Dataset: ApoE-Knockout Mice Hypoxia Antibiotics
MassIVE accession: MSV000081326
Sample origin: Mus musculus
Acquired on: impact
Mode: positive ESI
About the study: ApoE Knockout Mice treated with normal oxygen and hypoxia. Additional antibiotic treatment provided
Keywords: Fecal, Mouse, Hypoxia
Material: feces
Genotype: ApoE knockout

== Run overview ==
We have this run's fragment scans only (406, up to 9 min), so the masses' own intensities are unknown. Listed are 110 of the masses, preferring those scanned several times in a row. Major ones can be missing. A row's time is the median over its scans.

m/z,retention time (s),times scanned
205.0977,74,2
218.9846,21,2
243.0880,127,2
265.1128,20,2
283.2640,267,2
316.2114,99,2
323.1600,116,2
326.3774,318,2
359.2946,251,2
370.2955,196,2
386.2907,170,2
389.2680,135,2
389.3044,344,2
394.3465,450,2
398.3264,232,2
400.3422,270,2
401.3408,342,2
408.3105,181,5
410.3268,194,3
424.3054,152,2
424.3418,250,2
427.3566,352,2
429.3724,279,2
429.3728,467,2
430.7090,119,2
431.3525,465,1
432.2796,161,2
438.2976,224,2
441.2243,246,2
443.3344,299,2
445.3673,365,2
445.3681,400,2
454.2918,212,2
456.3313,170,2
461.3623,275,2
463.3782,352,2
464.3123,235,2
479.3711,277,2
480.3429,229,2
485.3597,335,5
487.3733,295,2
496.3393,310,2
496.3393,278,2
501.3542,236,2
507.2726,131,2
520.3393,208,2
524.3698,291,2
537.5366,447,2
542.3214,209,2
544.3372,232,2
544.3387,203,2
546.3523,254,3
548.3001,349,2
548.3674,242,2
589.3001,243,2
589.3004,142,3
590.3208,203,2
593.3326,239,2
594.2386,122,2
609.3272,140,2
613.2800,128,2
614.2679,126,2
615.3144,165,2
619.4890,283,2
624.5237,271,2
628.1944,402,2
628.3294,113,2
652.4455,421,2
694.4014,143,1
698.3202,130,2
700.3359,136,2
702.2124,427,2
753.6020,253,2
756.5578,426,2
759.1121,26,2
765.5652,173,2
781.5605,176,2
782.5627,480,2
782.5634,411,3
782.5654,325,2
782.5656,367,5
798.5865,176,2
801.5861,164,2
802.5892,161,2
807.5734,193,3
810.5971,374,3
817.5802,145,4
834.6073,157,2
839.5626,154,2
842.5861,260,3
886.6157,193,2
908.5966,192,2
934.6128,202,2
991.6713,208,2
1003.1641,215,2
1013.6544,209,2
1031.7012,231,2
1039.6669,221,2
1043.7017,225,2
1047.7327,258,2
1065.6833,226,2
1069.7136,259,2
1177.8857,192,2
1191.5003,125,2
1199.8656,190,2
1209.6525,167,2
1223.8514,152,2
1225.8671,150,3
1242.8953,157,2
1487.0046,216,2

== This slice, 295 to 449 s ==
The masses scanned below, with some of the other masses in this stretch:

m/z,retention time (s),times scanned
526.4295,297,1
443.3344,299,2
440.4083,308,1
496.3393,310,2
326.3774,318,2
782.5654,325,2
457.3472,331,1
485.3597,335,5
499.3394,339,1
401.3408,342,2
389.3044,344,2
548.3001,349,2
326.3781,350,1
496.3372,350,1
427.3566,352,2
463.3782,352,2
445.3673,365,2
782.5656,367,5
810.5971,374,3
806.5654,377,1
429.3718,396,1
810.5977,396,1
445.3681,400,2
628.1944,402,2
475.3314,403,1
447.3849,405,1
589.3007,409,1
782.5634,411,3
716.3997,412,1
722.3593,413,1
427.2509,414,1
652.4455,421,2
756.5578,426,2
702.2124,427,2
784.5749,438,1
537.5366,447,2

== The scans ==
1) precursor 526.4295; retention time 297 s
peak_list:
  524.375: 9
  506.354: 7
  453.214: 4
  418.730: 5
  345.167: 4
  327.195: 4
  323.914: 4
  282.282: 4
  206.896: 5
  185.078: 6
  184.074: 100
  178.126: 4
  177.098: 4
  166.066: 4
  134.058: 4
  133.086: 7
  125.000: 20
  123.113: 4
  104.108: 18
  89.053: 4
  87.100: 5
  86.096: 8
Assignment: Low-mass fragments fit 104.108 C5H14NO+, 86.096 C5H12N+.

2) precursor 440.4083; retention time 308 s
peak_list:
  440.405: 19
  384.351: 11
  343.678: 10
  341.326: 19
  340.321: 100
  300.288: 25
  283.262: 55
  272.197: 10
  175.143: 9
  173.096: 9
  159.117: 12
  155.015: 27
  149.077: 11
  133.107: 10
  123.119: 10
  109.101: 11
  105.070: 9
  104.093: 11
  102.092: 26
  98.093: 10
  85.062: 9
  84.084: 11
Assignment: Best ion formula, uncertain: C27H54NO3+.
Fragment ions: 102.092 C5H12NO+; 105.070 C8H9+; 109.101 C8H13+; 159.117 C12H15+; 283.262 C18H35O2+; 340.321 C21H42NO2+

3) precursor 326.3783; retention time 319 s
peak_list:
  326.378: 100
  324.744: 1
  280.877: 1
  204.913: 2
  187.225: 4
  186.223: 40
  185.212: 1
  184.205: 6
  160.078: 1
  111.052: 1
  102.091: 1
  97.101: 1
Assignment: [M]+ of C22H48N; a weak lead is Didecyl-dimethylammonium, CCCCCCCCCC[N+](C)(C)CCCCCCCCCC or something close to it. Likely class: Organonitrogen compounds. A better scan would help confirm this.
Fragment ions: 186.223 C12H28N+; 326.378 precursor

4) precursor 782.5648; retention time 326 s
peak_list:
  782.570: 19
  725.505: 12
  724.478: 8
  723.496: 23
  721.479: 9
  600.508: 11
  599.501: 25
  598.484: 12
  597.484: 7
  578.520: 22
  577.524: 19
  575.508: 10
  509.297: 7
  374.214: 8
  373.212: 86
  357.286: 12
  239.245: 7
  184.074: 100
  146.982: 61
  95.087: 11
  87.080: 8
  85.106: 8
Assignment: Best ion formula, uncertain: C42H82NNaO8P+.
Fragment ions: 87.080 C5H11O+; 146.982 C2H5NaO4P+; 373.212 C17H35NaO5P+; 577.524 C40H67NO+•; 599.501 C37H68NaO4+; 600.508 C33H72NNaO4P+; 723.496 C39H73NaO8P+ loss of C3H9N; 782.570 precursor

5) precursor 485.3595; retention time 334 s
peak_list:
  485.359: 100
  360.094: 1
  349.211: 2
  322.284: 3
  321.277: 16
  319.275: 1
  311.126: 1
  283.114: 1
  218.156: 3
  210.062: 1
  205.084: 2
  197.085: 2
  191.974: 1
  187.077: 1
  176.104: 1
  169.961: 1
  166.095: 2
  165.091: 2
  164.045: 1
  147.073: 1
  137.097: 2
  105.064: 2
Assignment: Likely formula C29H50O4 ([M+Na]+, ion C29H50NaO4+). Likely class: Prenol lipids. This ion alone may not settle the call.
Fragment ions: 137.097 C9H13O+; 165.091 C10H13O2+; 205.084 C10H14NaO3+; 321.277 C19H38NaO2+; 485.359 precursor

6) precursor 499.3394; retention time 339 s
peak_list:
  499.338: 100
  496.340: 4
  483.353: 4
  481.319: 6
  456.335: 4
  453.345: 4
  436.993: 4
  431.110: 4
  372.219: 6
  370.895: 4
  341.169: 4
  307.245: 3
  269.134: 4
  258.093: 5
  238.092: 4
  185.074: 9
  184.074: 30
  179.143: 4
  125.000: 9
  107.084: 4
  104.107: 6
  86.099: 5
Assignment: Precursor loses HNCO to 456.335. Low-mass fragments fit 104.107 C5H14NO+.

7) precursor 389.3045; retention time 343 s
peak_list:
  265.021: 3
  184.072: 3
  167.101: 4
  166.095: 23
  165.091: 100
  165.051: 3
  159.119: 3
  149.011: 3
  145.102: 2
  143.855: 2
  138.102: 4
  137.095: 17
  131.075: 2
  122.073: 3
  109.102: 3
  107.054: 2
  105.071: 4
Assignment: Likely formula C25H40O3 ([M+H]+, ion C25H41O3+).
Fragment ions: 137.095 C9H13O+; 165.091 C10H13O2+
Possible structures for C25H40O3 [M+H]+ (probability): CC(=O)C(C)CCCC(C)CCCC1(C)CCc2c(C)c(O)c(C)c(C)c2O1 0.44; CCCCCCCCCCC1(C)CCc2c(C)c(OC(C)=O)c(C)c(C)c2O1 0.04; other 0.52

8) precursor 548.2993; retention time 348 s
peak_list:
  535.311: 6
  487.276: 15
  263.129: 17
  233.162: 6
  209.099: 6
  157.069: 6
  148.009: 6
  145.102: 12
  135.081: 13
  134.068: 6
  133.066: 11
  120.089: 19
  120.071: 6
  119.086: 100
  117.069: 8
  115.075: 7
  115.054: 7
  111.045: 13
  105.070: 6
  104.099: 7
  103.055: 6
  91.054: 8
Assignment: Low-mass fragments fit 145.102 C11H13+, 135.081 C9H11O+, 119.086 C9H11+, 115.054 C9H7+, 111.045 C6H7O2+, 105.070 C8H9+, 103.055 C8H7+, 91.054 C7H7+.

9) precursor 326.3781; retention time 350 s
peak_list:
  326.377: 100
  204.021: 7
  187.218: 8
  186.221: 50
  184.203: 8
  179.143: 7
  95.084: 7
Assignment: [M]+ of C22H48N; a weak lead is Didecyl-dimethylammonium, CCCCCCCCCC[N+](C)(C)CCCCCCCCCC or something close to it. Likely class: Organonitrogen compounds. A better scan would help confirm this.
Fragment ions: 186.221 C12H28N+; 326.377 precursor

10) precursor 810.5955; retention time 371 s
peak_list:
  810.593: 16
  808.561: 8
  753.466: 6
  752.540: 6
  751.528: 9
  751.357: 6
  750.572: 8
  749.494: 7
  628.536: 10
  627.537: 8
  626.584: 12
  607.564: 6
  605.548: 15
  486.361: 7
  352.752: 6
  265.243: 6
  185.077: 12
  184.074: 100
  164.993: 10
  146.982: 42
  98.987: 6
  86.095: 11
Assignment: Best ion formula, uncertain: C46H85NO8P+. Likely class: Glycerophospholipids.
Fragment ions: 184.074 C5H15NO4P+; 486.361 C30H48NO4+; 605.548 C39H73O4+; 607.564 C39H75O4+; 627.537 C41H71O4+; 751.528 C43H76O8P+ loss of C3H9N; 810.593 precursor

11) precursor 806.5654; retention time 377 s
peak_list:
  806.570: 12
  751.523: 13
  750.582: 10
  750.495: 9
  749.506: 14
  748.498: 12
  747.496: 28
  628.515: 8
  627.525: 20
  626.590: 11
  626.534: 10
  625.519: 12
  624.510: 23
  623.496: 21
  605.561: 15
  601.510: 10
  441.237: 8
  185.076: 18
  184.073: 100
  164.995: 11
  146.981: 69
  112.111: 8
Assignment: Likely formula C46H80NO8P ([M+H]+, ion C46H81NO8P+). Likely class: Glycerophospholipids.
Fragment ions: 164.995 C4H6O5P+; 184.073 C5H15NO4P+; 626.590 C42H76NO2+; 747.496 C43H72O8P+ loss of C3H9N; 750.582 C44H81NO6P+ loss of C2O2; 806.570 precursor

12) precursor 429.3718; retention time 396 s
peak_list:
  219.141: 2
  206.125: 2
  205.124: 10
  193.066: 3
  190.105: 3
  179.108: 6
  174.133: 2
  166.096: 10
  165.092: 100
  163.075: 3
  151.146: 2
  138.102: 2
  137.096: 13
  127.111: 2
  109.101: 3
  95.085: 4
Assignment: Composition C29H49O2+; not identified further. A better scan would help confirm this.
Fragment ions: 137.096 C9H13O+; 165.092 C10H13O2+

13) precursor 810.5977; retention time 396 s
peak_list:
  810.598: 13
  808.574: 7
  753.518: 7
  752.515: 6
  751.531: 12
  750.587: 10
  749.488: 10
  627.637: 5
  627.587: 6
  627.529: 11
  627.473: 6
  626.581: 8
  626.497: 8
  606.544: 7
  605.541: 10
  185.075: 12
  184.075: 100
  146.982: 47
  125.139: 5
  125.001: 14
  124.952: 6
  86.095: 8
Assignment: Probably PC 38:4, C46H84NO8P, as [M+H]+.
Fragment ions: 125.001 C2H6O4P+; 184.075 C5H15NO4P+; 606.544 C38H72NO4+; 627.473 C36H68O6P+; 627.587 C39H80O3P+; 751.531 C43H76O8P+ loss of C3H9N; 810.598 precursor

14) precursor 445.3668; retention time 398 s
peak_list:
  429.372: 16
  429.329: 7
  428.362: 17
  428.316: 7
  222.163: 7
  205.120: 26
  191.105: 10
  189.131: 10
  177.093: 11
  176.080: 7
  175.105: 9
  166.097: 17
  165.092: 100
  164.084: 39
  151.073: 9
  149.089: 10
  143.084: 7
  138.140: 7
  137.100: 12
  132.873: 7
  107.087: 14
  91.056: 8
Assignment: Composition C29H49O3+; not identified further.

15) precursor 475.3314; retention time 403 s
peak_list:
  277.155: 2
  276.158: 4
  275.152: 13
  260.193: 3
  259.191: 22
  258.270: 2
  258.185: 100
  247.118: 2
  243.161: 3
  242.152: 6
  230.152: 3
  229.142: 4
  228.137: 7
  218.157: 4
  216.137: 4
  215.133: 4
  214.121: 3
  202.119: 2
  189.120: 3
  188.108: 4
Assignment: Best ion formula, uncertain: C31H43N2O2+. A better scan would help confirm this.
Fragment ions: 188.108 C12H14NO+; 258.185 C17H24NO+

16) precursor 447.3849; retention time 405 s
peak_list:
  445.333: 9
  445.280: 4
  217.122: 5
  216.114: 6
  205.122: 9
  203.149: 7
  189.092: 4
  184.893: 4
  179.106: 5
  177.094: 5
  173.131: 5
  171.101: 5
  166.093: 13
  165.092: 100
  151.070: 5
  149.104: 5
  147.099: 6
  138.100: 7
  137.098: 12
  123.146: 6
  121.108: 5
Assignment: Likely formula C29H50O3 ([M+H]+, ion C29H51O3+). A better scan would help confirm this.
Fragment ions: 165.092 C10H13O2+; 179.106 C11H15O2+; 189.092 C12H13O2+; 205.122 C13H17O2+; 217.122 C14H17O2+
Possible structures for C29H50O3 [M+H]+ (probability): Cc1c(C)c2c(c(C)c1O)CCC(C)(CCCC(C)CC(O)CC(C)CCCC(C)C)O2 0.19; 13-hydroxy-alpha-tocopherol, Cc1c(C)c2c(c(C)c1O)CCC(C)(CCCC(C)CCCC(C)CCCC(C)CO)O2 0.07; Cc1c(C)c2c(c(C)c1O)CCC(C)(CCCC(C)CCCC(C)CCC(O)C(C)C)O2 0.05; Cc1c(C)c2c(c(C)c1O)CCC(C)(CCCC(C)CCCC(C)CCCC(C)(C)O)O2 0.05; other 0.64

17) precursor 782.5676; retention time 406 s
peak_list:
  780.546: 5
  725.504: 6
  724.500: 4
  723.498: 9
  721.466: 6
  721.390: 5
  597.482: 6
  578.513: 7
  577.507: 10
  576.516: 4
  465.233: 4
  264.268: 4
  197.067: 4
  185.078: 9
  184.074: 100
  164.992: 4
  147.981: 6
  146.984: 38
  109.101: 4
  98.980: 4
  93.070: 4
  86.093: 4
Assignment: Probably PC 36:4, C44H80NO8P, as [M+H]+.
Fragment ions: 93.070 C7H9+; 109.101 C8H13+; 146.984 C4H4O4P+; 184.074 C5H15NO4P+; 264.268 C18H34N+; 578.513 C36H68NO4+; 723.498 C41H72O8P+ loss of C3H9N

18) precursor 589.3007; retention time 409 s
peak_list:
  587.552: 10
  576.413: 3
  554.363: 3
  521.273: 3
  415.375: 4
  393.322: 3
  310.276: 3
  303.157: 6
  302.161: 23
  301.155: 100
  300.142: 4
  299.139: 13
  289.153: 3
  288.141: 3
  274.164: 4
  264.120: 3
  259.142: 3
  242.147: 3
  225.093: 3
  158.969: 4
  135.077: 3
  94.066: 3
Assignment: Likely formula C33H40N4O6 ([M+H]+, ion C33H41N4O6+).
Fragment ions: 299.139 C17H19N2O3+; 301.155 C17H21N2O3+
Possible structures for C33H40N4O6 [M+H]+ (probability): CCC1=C(C)C(=Cc2[nH]c(Cc3[nH]c(C=C4NC(=O)C(CC)=C4C)c(C)c3CCC(=O)O)c(CCC(=O)O)c2C)NC1=O 0.25; CCC1=C(C)C(=Cc2[nH]c(Cc3[nH]c(C=C4NC(=O)C(C)=C4CC)c(C)c3CCC(=O)O)c(CCC(=O)O)c2C)NC1=O 0.20; CCC1=C(C)C(=O)N=C1Cc1[nH]c(Cc2[nH]c(CC3=NC(=O)C(C)=C3CC)c(C)c2CCC(=O)O)c(CCC(=O)O)c1C 0.06; CCC1=C(C)C(=O)NC1=Cc1[nH]c(Cc2[nH]c(CC3=NC(=O)C(C)=C3CC)c(CCC(=O)O)c2C)c(C)c1CCC(=O)O 0.04; other 0.45

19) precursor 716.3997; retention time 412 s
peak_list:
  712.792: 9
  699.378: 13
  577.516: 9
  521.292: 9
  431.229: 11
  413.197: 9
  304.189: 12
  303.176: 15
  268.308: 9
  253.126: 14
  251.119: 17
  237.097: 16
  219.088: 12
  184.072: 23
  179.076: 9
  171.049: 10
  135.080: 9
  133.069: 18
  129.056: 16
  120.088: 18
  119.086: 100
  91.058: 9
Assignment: Precursor loses NH3 to 699.378. Low-mass fragments fit 119.086 C9H11+.

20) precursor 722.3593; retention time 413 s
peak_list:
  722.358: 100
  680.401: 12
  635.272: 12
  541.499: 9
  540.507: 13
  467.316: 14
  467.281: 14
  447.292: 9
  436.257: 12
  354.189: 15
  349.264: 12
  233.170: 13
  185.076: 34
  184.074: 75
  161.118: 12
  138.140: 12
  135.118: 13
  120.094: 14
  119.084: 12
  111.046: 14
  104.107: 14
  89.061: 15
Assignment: Low-mass fragments fit 104.107 C5H14NO+, 89.061 C4H9O2+.

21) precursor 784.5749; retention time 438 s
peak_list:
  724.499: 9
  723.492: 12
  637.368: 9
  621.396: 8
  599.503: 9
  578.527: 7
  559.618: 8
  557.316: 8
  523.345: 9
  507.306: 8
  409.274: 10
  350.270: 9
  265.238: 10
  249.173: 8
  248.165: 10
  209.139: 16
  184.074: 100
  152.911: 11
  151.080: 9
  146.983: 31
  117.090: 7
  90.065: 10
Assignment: Best ion formula, uncertain: C42H82NNaO8P+. The selected precursor is its M+2 isotope peak.

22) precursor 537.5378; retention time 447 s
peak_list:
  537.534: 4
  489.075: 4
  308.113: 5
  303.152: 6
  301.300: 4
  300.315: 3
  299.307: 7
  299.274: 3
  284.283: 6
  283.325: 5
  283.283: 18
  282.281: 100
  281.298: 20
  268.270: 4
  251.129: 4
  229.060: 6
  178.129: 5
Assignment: [M+H]+ of C34H68N2O2; a weak lead is N-[2-(hexadecanoylamino)ethyl]hexadecanamide, CCCCCCCCCCCCCCCC(=O)NCCNC(=O)CCCCCCCCCCCCCCC or something close to it. A better scan would help confirm this.
Fragment ions: 282.281 C18H36NO+; 299.307 C18H39N2O+; 537.534 precursor

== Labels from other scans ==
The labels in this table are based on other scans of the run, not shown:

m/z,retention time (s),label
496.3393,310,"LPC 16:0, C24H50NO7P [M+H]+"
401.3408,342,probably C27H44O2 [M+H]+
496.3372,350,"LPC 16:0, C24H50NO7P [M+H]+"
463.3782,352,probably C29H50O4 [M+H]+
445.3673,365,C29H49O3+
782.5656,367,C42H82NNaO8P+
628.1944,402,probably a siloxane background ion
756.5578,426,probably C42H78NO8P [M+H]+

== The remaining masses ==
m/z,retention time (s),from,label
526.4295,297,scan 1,unlabelled
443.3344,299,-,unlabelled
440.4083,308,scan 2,tentatively C27H54NO3+
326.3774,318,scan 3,"tentatively Didecyl-dimethylammonium or an isomer, C22H48N [M]+, usually a lab contaminant"
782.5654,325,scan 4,tentatively C42H82NNaO8P+
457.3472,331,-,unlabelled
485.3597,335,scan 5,probably C29H50O4 [M+Na]+
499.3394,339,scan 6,unlabelled
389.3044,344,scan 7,probably C25H40O3 [M+H]+
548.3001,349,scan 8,unlabelled
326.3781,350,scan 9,"tentatively Didecyl-dimethylammonium or an isomer, C22H48N [M]+, usually a lab contaminant"
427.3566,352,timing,probably [M+H-2H2O]+ of the molecule that gives 463.3782 (C29H50O4)
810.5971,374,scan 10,tentatively C46H85NO8P+
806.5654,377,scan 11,probably C46H80NO8P [M+H]+
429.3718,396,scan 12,probably C29H49O2+
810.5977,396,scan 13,"likely PC 38:4, C46H84NO8P [M+H]+"
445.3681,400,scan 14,probably C29H49O3+
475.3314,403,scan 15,tentatively C31H43N2O2+
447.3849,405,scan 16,probably C29H50O3 [M+H]+
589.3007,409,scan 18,probably C33H40N4O6 [M+H]+
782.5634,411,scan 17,"likely PC 36:4, C44H80NO8P [M+H]+"
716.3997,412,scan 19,unlabelled
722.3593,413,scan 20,unlabelled
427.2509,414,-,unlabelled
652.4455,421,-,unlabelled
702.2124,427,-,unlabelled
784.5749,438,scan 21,perhaps an isotope peak of C42H82NNaO8P+
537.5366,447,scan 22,"tentatively N-[2-(hexadecanoylamino)ethyl]hexadecanamide or an isomer, C34H68N2O2 [M+H]+, usually a lab contaminant"

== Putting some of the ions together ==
- At 352 s, 2 masses probably come from one molecule, C29H50O4: 463.3782 [M+H]+ and 427.3566 [M+H-2H2O]+.